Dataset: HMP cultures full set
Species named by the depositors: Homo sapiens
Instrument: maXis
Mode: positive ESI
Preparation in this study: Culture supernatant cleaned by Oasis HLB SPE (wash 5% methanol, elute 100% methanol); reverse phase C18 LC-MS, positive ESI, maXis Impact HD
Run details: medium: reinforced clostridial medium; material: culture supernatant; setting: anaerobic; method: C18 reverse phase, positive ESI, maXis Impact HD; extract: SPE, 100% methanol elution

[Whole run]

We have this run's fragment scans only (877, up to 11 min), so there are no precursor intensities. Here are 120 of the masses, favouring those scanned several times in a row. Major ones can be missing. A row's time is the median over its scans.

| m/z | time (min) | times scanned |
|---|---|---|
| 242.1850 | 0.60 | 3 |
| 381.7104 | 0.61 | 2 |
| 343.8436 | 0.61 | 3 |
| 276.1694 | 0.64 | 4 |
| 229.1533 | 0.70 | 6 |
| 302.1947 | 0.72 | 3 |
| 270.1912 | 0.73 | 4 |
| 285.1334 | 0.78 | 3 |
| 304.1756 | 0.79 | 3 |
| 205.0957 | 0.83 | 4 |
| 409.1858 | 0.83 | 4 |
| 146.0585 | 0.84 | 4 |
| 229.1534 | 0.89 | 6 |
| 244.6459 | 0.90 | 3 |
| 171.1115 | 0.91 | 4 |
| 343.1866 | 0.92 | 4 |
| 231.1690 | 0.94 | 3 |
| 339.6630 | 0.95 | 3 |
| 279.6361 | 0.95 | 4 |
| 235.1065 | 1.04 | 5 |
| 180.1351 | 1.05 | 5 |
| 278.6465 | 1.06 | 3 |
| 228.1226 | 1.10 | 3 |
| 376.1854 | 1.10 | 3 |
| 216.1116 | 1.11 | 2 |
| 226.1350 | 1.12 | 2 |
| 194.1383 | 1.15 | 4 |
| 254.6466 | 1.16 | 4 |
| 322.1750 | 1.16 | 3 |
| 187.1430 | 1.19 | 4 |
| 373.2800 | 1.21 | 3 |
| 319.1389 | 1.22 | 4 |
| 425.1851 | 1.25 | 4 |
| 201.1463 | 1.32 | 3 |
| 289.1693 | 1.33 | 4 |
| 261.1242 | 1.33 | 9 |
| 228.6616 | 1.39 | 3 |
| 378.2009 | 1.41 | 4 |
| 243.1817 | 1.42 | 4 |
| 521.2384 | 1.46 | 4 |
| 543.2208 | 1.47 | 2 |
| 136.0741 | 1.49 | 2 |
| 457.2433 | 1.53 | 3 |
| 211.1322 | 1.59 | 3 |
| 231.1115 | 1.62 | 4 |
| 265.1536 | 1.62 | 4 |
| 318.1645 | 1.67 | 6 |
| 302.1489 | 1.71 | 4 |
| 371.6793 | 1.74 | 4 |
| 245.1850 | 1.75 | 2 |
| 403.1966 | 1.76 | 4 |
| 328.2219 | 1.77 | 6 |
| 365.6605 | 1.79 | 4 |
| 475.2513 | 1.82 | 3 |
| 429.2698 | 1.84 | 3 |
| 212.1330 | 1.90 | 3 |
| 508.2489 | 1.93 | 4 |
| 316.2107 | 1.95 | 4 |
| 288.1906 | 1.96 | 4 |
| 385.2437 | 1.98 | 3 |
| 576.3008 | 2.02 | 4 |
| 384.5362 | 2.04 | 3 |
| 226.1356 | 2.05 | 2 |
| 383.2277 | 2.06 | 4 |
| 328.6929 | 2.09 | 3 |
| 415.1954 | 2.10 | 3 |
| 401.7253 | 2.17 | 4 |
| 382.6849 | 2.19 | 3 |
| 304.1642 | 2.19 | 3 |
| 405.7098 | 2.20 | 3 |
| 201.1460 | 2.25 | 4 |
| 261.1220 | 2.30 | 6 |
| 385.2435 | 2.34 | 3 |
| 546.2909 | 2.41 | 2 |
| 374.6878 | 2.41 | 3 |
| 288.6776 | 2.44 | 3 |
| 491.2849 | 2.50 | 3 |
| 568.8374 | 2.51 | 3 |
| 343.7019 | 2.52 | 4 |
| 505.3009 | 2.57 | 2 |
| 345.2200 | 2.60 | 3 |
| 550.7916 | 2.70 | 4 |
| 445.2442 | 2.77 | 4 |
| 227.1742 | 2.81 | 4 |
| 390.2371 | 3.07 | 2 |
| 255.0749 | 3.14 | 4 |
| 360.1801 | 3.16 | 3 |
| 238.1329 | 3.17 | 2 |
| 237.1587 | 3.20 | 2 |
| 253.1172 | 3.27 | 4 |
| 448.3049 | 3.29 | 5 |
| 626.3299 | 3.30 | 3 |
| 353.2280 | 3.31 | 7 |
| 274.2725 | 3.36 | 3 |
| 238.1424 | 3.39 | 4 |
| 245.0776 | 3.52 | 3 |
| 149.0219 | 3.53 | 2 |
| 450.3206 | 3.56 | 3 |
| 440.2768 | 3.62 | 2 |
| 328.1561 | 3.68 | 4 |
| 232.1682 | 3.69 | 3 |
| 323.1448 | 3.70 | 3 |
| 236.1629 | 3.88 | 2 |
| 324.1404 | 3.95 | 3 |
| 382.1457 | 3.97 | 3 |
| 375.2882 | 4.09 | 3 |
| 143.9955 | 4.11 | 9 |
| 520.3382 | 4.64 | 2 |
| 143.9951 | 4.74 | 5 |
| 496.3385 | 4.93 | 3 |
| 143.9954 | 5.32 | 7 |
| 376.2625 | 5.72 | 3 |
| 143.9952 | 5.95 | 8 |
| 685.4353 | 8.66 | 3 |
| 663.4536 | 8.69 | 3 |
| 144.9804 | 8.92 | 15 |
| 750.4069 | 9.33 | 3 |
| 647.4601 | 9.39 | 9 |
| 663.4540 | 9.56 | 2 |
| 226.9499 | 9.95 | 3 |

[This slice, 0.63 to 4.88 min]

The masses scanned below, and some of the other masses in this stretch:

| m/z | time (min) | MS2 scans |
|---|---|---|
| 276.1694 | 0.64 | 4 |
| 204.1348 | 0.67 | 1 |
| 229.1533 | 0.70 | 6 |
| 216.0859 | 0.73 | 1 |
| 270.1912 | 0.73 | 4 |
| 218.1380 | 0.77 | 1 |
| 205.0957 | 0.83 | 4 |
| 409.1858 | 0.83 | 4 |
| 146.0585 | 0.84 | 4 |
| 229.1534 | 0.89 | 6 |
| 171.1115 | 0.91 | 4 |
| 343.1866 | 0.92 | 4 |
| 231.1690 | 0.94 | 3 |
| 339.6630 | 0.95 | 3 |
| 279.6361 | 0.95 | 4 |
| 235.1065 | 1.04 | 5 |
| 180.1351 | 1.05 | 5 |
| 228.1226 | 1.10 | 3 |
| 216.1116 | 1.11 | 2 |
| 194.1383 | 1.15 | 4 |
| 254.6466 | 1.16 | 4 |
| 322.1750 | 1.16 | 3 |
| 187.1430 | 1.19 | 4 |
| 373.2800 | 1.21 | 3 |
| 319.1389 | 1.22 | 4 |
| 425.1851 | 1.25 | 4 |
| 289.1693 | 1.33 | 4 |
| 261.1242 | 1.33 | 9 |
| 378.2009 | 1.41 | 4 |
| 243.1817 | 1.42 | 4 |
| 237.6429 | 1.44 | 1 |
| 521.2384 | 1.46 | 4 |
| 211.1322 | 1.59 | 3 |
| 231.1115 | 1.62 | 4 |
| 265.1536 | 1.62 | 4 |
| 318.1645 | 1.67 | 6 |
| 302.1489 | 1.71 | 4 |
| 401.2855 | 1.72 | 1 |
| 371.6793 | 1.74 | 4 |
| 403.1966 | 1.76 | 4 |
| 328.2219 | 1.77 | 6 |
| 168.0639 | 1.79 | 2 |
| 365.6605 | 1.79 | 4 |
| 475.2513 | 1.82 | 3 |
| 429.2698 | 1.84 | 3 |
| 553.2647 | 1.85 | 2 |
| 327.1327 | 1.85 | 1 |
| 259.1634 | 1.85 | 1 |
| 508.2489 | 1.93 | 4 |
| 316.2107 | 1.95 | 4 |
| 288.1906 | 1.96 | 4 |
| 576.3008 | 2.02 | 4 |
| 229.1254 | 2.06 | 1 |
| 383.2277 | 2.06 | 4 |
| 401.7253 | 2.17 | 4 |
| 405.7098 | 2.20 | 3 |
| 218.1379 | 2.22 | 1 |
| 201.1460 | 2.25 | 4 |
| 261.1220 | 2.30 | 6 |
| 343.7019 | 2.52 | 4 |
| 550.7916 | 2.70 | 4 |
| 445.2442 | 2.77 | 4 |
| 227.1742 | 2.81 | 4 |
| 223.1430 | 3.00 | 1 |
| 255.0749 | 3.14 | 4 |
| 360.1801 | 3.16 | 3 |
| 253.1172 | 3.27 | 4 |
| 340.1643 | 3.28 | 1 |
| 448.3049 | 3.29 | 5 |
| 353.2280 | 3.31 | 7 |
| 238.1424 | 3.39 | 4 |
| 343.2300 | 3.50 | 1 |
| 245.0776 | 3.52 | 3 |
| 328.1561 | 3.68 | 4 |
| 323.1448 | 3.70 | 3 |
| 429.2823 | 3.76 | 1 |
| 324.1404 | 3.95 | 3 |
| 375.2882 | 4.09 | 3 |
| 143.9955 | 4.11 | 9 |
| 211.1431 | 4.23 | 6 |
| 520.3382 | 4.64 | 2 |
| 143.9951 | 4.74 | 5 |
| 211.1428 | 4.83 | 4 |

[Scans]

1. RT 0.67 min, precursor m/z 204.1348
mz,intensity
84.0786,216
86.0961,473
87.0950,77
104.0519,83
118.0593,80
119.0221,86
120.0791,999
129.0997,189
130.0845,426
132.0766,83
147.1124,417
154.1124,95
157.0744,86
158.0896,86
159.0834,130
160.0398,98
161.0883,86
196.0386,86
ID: C8H18N3O3+; most likely C8H17N3O3 as [M+H]+. No structure assigned. Likely class: Carboxylic acids and derivatives.
Peak assignments: 86.0961: C5H12N+ (C3H6N2O3 lost); 118.0593: C3H8N3O2+ (C5H10O lost); 129.0997: C6H13N2O+ (C2H5NO2 lost); 130.0845: C6H12NO2+ (C2H6N2O lost); 147.1124: C6H15N2O2+ (C2H3NO lost); 158.0896: C6H12N3O2+ (C2H6O lost)
Structure candidates for C8H17N3O3 [M+H]+, most likely first: GK dipeptide, NCCCCC(NC(=O)CN)C(=O)O: 22%; 6-amino-2-(methylcarbamoylamino)hexanoic acid, CNC(=O)NC(CCCCN)C(=O)O: 6%; something else: 72%

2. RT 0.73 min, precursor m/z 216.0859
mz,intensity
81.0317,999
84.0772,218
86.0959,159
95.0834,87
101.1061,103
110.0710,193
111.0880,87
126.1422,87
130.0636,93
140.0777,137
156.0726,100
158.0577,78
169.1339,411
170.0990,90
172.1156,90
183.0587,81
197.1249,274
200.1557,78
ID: Fragments with one fitting formula: 86.0959 C5H12N+. Possible markers: 86.0959 (leucine or isoleucine immonium).

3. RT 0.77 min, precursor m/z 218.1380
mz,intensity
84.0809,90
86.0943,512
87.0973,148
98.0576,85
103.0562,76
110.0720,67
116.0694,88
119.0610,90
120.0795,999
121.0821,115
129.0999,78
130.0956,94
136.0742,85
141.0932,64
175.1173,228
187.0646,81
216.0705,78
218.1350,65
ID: Tentative composition C10H20NO4+. Likely class: Carboxylic acids and derivatives.
Peak assignments: 84.0809: C5H10N+ (C5H10O4 lost); 116.0694: C5H10NO2+ (C5H10O2 lost); 136.0742: C8H10NO+; 218.1350: precursor

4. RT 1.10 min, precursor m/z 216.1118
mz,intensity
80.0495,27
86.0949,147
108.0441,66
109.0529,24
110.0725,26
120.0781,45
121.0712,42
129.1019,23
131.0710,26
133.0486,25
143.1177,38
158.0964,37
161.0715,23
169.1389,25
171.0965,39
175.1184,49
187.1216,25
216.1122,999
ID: Fragments with one fitting formula: 143.1177 C7H15N2O+, 108.0441 C6H6NO+, 86.0949 C5H12N+, 80.0495 C5H6N+. Possible markers: 86.0949 (leucine or isoleucine immonium).

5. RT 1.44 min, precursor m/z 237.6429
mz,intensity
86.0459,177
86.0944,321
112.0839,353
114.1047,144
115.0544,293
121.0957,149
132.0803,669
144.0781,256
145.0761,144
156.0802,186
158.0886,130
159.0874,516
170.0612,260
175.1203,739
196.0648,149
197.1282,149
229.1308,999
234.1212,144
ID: Not annotated.

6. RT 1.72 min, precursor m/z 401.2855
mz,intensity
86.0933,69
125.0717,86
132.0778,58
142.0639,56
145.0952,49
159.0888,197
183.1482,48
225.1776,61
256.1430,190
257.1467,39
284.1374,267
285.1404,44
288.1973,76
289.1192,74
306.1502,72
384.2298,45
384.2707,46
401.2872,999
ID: Fragments with one fitting formula: 145.0952 C6H13N2O2+, 142.0639 C10H8N+.

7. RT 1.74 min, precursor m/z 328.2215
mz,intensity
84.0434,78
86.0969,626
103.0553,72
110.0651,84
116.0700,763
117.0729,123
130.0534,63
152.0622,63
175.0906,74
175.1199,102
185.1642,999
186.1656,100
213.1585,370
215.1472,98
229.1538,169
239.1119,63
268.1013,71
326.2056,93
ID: C16H30N3O4+; most likely C16H29N3O4 as [M+H]+. No structure assigned. Likely class: Carboxylic acids and derivatives.
Peak assignments: 84.0434: C4H6NO+; 116.0700: C5H10NO2+; 175.1199: C11H15N2+; 185.1642: C10H21N2O+ (C6H9NO3 lost); 213.1585: C11H21N2O2+ (C5H9NO2 lost); 229.1538: C11H21N2O3+ (C5H9NO lost)
Structure candidates for C16H29N3O4 [M+H]+, most likely first: Val-Leu-Pro, CC(C)CC(NC(=O)C(N)C(C)C)C(=O)N1CCCC1C(=O)O: 29%; Val-Ile-Pro, CCC(C)C(NC(=O)C(N)C(C)C)C(=O)N1CCCC1C(=O)O: 14%; Ile-Val-Pro, CCC(C)C(N)C(=O)NC(C(=O)N1CCCC1C(=O)O)C(C)C: 6%; Leu-Val-Pro, CC(C)CC(N)C(=O)NC(C(=O)N1CCCC1C(=O)O)C(C)C: 5%; something else: 46%

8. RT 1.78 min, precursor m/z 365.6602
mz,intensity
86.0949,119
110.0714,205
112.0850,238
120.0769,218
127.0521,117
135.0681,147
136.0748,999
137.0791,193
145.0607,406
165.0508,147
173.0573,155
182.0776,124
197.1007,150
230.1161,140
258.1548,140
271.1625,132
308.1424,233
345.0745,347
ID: Fragments with one fitting formula: 86.0949 C5H12N+.

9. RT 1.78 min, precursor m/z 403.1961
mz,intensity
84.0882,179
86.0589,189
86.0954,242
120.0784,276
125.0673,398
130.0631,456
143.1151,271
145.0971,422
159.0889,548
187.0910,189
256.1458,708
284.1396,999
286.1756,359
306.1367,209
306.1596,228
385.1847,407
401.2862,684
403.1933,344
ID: [M+H]+ of C20H26N4O5; a weak lead is CC(O)C(NC(=O)C(Cc1c[nH]c2ccccc12)NC(=O)C1CCCN1)C(=O)O or something close to it. Likely class: Carboxylic acids and derivatives. This scan alone may not settle the call.
Peak assignments: 86.0589: C4H8NO+; 86.0954: C5H12N+; 130.0631: C9H8N+; 159.0889: C10H11N2+; 284.1396: C18H20O3+•; 385.1847: C20H25N4O4+ (H2O lost); 403.1933: precursor

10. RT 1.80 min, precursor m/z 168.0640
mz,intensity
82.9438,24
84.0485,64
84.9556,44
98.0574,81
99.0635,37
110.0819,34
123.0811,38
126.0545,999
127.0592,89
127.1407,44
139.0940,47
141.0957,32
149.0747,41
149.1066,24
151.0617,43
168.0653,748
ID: C8H10NO3+; most likely C8H9NO3 as [M+H]+. No structure assigned. This scan alone may not settle the call.
Peak assignments: 126.0545: C6H8NO2+ (C2H2O lost); 168.0653: precursor

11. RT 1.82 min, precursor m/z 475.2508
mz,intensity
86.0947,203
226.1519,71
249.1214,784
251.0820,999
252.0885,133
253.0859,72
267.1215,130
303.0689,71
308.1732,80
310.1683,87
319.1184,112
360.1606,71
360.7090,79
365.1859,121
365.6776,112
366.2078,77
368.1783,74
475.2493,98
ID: The ion is C22H36N4NaO6+. This scan alone may not settle the call.
Peak assignments: 86.0947: C5H12N+; 267.1215: C14H19O5+; 308.1732: C19H22N3O+; 310.1683: C13H25N3NaO4+ (C9H11NO2 lost); 365.1859: C16H28N3NaO5+•; 475.2493: precursor

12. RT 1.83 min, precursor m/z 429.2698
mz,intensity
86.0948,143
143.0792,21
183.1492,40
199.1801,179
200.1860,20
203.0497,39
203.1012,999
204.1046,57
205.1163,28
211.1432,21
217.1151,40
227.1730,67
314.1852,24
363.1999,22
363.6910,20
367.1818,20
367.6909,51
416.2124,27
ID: C20H37N4O6+; most likely C20H36N4O6 as [M+H]+. No structure assigned. Likely class: Polypeptides.
Peak assignments: 86.0948: C5H12N+; 203.1012: C8H15N2O4+; 217.1151: C9H17N2O4+; 227.1730: C12H23N2O2+

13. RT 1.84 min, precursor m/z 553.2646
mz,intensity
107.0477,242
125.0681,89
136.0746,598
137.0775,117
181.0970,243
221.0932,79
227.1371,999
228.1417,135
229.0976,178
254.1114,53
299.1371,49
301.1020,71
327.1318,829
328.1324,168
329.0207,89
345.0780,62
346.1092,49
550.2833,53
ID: C29H37N4O7+; most likely C29H36N4O7 as [M+H]+. No structure assigned.
Peak assignments: 107.0477: C7H7O+; 136.0746: C8H10NO+; 221.0932: C16H13O+; 227.1371: C11H19N2O3+; 229.0976: C18H13+; 254.1114: C11H16N3O4+; 299.1371: C17H19N2O3+; 327.1318: C18H19N2O4+; 345.0780: C15H13N4O6+

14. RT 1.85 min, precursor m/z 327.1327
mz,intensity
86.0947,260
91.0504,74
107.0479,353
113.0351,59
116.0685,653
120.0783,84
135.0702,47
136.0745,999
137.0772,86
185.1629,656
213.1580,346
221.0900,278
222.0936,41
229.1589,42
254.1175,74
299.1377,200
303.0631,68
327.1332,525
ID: Likely O=C1NC(Cc2ccc(O)cc2)C(=O)NC1Cc1ccc(O)cc1 or a close isomer (C18H18N2O4, [M+H]+). Likely class: Carboxylic acids and derivatives.
Peak assignments: 86.0947: C5H12N+; 91.0504: C2H7N2O2+; 107.0479: C7H7O+; 116.0685: C5H10NO2+; 136.0745: C8H10NO+ (C10H9NO3 lost); 221.0900: C11H13N2O3+ (C7H6O lost); 299.1377: C17H19N2O3+ (CO lost); 327.1332: precursor

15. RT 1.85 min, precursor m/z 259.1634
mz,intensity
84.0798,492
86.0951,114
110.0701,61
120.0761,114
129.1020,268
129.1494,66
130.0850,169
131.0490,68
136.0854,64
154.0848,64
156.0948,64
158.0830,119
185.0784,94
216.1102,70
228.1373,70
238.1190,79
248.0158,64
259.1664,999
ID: Tentative formulas, best first: C12H23N2O4+, score 0.65. Top candidate: [M+H]+ of C12H22N2O4. Under C12H23N2O4+: fragment formulas: 185.0784 C9H13O4+, 154.0848 C8H12NO2+, 131.0490 C9H7O+, 130.0850 C6H12NO2+, 129.1020 C6H13N2O+, 86.0951 C5H12N+, 84.0798 C5H10N+.

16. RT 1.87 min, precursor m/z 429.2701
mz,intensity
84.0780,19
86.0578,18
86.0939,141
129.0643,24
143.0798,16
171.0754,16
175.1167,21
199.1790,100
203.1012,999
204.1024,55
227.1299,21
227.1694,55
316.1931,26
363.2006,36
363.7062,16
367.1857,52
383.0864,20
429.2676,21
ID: C20H37N4O6+; most likely C20H36N4O6 as [M+H]+. No structure assigned.
Peak assignments: 199.1790: C11H23N2O+; 203.1012: C8H15N2O4+; 429.2676: precursor

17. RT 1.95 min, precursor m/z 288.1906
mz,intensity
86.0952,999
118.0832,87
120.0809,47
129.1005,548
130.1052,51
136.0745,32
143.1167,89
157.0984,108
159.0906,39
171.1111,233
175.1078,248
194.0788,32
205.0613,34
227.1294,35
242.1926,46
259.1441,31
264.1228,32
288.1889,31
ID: C13H26N3O4+; most likely C13H25N3O4 as [M+H]+. No structure assigned.
Peak assignments: 86.0952: C5H12N+; 129.1005: C6H13N2O+ (C7H13NO3 lost); 143.1167: C7H15N2O+ (C6H11NO3 lost); 157.0984: C12H13+; 171.1111: C8H15N2O2+ (C5H11NO2 lost); 175.1078: C10H13N3+•; 288.1889: precursor
Structure candidates for C13H25N3O4 [M+H]+, most likely first: Gly-Val-Leu, CC(C)CC(NC(=O)C(NC(=O)CN)C(C)C)C(=O)O: 10%; Gly-Leu-Val, CC(C)CC(NC(=O)CN)C(=O)NC(C(=O)O)C(C)C: 8%; Leu-Gly-Val, CC(C)CC(N)C(=O)NCC(=O)NC(C(=O)O)C(C)C: 7%; Gly-Ile-Val, CCC(C)C(NC(=O)CN)C(=O)NC(C(=O)O)C(C)C: 6%; Gly-Val-Ile, CCC(C)C(NC(=O)C(NC(=O)CN)C(C)C)C(=O)O: 5%; something else: 64%

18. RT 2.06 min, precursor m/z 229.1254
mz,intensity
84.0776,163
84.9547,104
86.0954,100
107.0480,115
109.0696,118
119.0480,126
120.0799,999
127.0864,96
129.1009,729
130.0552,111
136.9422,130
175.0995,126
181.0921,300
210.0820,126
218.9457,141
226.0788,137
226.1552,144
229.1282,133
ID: Unassigned.

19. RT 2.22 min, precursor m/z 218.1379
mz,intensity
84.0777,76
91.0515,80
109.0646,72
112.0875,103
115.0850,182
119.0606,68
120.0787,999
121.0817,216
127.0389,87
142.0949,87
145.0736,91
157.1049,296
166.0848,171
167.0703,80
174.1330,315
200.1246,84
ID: Tentative composition C10H20NO4+.
Peak assignments: 109.0646: C7H9O+; 166.0848: C9H12NO2+; 200.1246: C10H18NO3+ (H2O lost)

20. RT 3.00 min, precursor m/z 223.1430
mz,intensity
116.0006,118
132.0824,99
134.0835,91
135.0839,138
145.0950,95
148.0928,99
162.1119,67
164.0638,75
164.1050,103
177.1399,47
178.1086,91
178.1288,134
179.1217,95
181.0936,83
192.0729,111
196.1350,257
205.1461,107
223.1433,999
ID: Tentative composition C12H19N2O2+. This scan alone may not settle the call.

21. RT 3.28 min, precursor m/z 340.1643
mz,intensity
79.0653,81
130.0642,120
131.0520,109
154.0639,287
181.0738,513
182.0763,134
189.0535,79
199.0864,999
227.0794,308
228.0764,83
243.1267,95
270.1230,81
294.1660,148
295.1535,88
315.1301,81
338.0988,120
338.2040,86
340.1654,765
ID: Fragments with one fitting formula: 130.0642 C9H8N+.

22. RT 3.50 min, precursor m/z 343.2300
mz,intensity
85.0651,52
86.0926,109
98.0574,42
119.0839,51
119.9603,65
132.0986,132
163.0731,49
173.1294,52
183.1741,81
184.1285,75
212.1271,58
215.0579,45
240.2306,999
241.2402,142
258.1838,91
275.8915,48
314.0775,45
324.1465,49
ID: Fragments with one fitting formula: 119.0839 C9H11+, 85.0651 C5H9O+.

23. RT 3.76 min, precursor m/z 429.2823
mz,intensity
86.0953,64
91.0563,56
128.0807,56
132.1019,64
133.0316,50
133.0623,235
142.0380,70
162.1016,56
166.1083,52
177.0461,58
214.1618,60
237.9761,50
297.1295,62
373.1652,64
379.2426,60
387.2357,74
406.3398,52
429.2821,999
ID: Fragments with one fitting formula: 86.0953 C5H12N+. Possible markers: 86.0953 (leucine or isoleucine immonium).

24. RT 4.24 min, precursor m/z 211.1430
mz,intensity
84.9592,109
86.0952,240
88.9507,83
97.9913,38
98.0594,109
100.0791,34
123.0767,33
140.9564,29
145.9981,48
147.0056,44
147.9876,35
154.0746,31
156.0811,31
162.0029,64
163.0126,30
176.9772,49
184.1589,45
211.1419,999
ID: The ion is C11H19N2O2+. This scan alone may not settle the call.

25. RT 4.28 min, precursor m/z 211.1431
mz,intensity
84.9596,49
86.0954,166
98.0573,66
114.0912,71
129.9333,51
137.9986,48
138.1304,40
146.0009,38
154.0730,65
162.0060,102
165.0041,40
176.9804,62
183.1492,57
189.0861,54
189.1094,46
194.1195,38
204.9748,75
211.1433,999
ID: [M+H]+ of C11H18N2O2; a weak lead is Cyclo(proline-leucine), CC(C)CC1NC(=O)C2CCCN2C1=O or something close to it.

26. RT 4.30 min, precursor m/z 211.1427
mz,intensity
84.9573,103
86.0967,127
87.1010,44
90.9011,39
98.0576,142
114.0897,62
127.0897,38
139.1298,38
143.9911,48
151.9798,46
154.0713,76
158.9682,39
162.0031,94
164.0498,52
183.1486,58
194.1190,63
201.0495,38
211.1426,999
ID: Tentative composition C11H19N2O2+.

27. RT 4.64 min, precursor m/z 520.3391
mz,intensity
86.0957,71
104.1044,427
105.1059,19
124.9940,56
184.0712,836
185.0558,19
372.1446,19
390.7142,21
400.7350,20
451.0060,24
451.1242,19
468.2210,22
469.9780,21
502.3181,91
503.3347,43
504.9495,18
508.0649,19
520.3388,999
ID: Tentatively the lipid LPC 18:2 (C26H50NO7P, [M+H]+). This scan alone may not settle the call.
Peak assignments: 86.0957: C5H12N+; 184.0712: C5H15NO4P+; 520.3388: precursor

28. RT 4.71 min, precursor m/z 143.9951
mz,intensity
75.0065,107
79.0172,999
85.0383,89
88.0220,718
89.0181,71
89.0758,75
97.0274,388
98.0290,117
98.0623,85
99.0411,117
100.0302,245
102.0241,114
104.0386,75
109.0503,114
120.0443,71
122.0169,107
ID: Fragments with one fitting formula: 79.0172 C5H3O+.

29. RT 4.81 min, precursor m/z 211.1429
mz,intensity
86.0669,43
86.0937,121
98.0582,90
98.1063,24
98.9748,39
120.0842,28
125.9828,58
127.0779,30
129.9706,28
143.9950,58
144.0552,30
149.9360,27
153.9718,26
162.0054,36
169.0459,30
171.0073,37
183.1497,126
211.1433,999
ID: The ion is C11H19N2O2+. This scan alone may not settle the call.

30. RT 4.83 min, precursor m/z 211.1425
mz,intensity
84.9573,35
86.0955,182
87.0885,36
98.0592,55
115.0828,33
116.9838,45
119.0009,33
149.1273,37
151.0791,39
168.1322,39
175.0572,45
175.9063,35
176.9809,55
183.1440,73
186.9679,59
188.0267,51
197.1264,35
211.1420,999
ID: The ion is C11H19N2O2+. This scan alone may not settle the call.

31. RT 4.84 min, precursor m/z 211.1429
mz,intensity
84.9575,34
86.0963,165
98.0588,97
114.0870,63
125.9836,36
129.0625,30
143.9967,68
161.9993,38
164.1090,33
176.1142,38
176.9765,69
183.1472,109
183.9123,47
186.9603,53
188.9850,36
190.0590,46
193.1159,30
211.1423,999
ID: Tentative composition C11H19N2O2+.

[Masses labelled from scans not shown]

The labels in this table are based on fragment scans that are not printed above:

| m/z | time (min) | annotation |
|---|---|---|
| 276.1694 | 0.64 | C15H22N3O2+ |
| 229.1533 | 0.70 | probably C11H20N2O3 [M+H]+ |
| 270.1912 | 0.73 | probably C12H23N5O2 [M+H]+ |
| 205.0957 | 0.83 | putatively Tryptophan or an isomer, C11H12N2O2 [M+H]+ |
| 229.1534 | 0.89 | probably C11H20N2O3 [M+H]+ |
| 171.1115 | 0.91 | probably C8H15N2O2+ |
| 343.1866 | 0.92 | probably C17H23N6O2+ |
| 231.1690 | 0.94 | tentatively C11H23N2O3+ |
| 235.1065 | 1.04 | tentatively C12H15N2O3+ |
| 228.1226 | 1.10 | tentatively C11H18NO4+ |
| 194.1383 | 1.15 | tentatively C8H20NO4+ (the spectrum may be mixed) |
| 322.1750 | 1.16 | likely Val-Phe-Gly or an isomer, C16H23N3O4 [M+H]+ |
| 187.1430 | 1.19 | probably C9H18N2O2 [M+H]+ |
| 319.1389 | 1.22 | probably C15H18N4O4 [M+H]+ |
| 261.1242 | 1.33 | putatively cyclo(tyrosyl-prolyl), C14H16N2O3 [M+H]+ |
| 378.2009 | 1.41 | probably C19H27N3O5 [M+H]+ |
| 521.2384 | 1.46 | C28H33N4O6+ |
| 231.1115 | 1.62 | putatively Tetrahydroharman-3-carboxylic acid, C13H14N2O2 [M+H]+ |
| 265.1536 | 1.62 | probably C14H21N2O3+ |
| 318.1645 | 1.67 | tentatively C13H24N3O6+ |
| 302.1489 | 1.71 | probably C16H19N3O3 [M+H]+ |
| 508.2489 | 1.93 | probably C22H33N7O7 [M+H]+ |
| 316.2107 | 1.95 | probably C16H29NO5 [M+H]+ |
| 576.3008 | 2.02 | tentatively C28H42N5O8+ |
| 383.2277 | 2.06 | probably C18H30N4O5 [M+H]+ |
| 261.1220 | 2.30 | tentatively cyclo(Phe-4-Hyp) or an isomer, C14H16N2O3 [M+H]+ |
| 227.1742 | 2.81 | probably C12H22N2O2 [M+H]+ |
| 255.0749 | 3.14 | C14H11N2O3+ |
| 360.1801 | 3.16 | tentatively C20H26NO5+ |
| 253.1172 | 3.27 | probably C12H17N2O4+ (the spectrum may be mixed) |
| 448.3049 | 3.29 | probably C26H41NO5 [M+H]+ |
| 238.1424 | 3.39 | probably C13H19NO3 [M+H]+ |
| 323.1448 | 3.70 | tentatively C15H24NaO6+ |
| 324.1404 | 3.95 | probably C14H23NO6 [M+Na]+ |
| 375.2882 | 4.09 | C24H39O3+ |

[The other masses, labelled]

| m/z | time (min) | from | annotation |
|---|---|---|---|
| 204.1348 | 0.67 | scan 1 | probably C8H17N3O3 [M+H]+ |
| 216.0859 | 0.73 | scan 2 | unassigned |
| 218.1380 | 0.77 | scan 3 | tentatively C10H20NO4+ |
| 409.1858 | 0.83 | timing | probably [2M+H]+ of the molecule that gives 205.0957 (putatively Tryptophan or an isomer) |
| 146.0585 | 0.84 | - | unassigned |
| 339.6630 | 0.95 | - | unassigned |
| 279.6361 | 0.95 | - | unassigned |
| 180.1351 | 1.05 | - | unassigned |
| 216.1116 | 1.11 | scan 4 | unassigned |
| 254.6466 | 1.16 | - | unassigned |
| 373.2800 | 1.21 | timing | probably [2M+H]+ of the molecule that gives 187.1430 (C9H18N2O2) |
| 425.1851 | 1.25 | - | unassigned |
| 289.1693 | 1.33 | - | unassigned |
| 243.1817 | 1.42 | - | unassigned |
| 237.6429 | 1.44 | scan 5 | unassigned |
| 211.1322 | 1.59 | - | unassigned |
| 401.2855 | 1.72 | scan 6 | unassigned |
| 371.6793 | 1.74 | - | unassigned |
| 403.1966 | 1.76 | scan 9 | tentatively CC(O)C(NC(=O)C(Cc1c[nH]c2ccccc12)NC(=O)C1CCCN1)C(=O)O or an isomer, C20H26N4O5 [M+H]+ |
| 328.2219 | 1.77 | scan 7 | probably C16H29N3O4 [M+H]+ |
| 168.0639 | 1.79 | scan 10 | probably C8H9NO3 [M+H]+ |
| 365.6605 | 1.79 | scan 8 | unassigned |
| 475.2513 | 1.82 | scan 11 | probably C22H36N4NaO6+ |
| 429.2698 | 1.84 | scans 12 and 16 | probably C20H36N4O6 [M+H]+ |
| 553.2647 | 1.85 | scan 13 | probably C29H36N4O7 [M+H]+ |
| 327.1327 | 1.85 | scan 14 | likely O=C1NC(Cc2ccc(O)cc2)C(=O)NC1Cc1ccc(O)cc1 or an isomer, C18H18N2O4 [M+H]+ |
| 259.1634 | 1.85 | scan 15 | unassigned |
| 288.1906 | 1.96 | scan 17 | probably C13H25N3O4 [M+H]+ |
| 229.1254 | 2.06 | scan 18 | unassigned |
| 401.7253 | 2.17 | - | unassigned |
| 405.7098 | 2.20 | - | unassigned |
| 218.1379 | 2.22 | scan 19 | tentatively C10H20NO4+ |
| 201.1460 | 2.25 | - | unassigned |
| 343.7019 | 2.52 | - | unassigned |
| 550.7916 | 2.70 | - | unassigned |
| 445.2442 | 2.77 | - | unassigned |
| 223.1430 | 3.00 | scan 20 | tentatively C12H19N2O2+ |
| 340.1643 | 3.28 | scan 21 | unassigned |
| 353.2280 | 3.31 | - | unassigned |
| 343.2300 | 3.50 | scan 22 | unassigned |
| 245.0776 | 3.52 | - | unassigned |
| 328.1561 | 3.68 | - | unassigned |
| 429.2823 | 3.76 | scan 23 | unassigned |
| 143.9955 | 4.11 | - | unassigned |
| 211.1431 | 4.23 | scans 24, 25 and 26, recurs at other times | tentatively Cyclo(proline-leucine) or an isomer, C11H18N2O2 [M+H]+ (perhaps background, or a peak's tail) |
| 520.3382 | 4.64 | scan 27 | tentatively LPC 18:2, C26H50NO7P [M+H]+ |
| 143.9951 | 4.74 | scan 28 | unassigned |
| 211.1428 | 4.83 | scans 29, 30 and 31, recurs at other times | probably C11H19N2O2+ (perhaps background, or a peak's tail) |

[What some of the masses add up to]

- At 0.83 min, 2 masses probably come from one molecule, putatively Tryptophan or an isomer (C11H12N2O2): 205.0957 [M+H]+ and 409.1858 [2M+H]+.
- At 1.19 min, 2 masses probably come from one molecule, C9H18N2O2: 187.1430 [M+H]+ and 373.2800 [2M+H]+.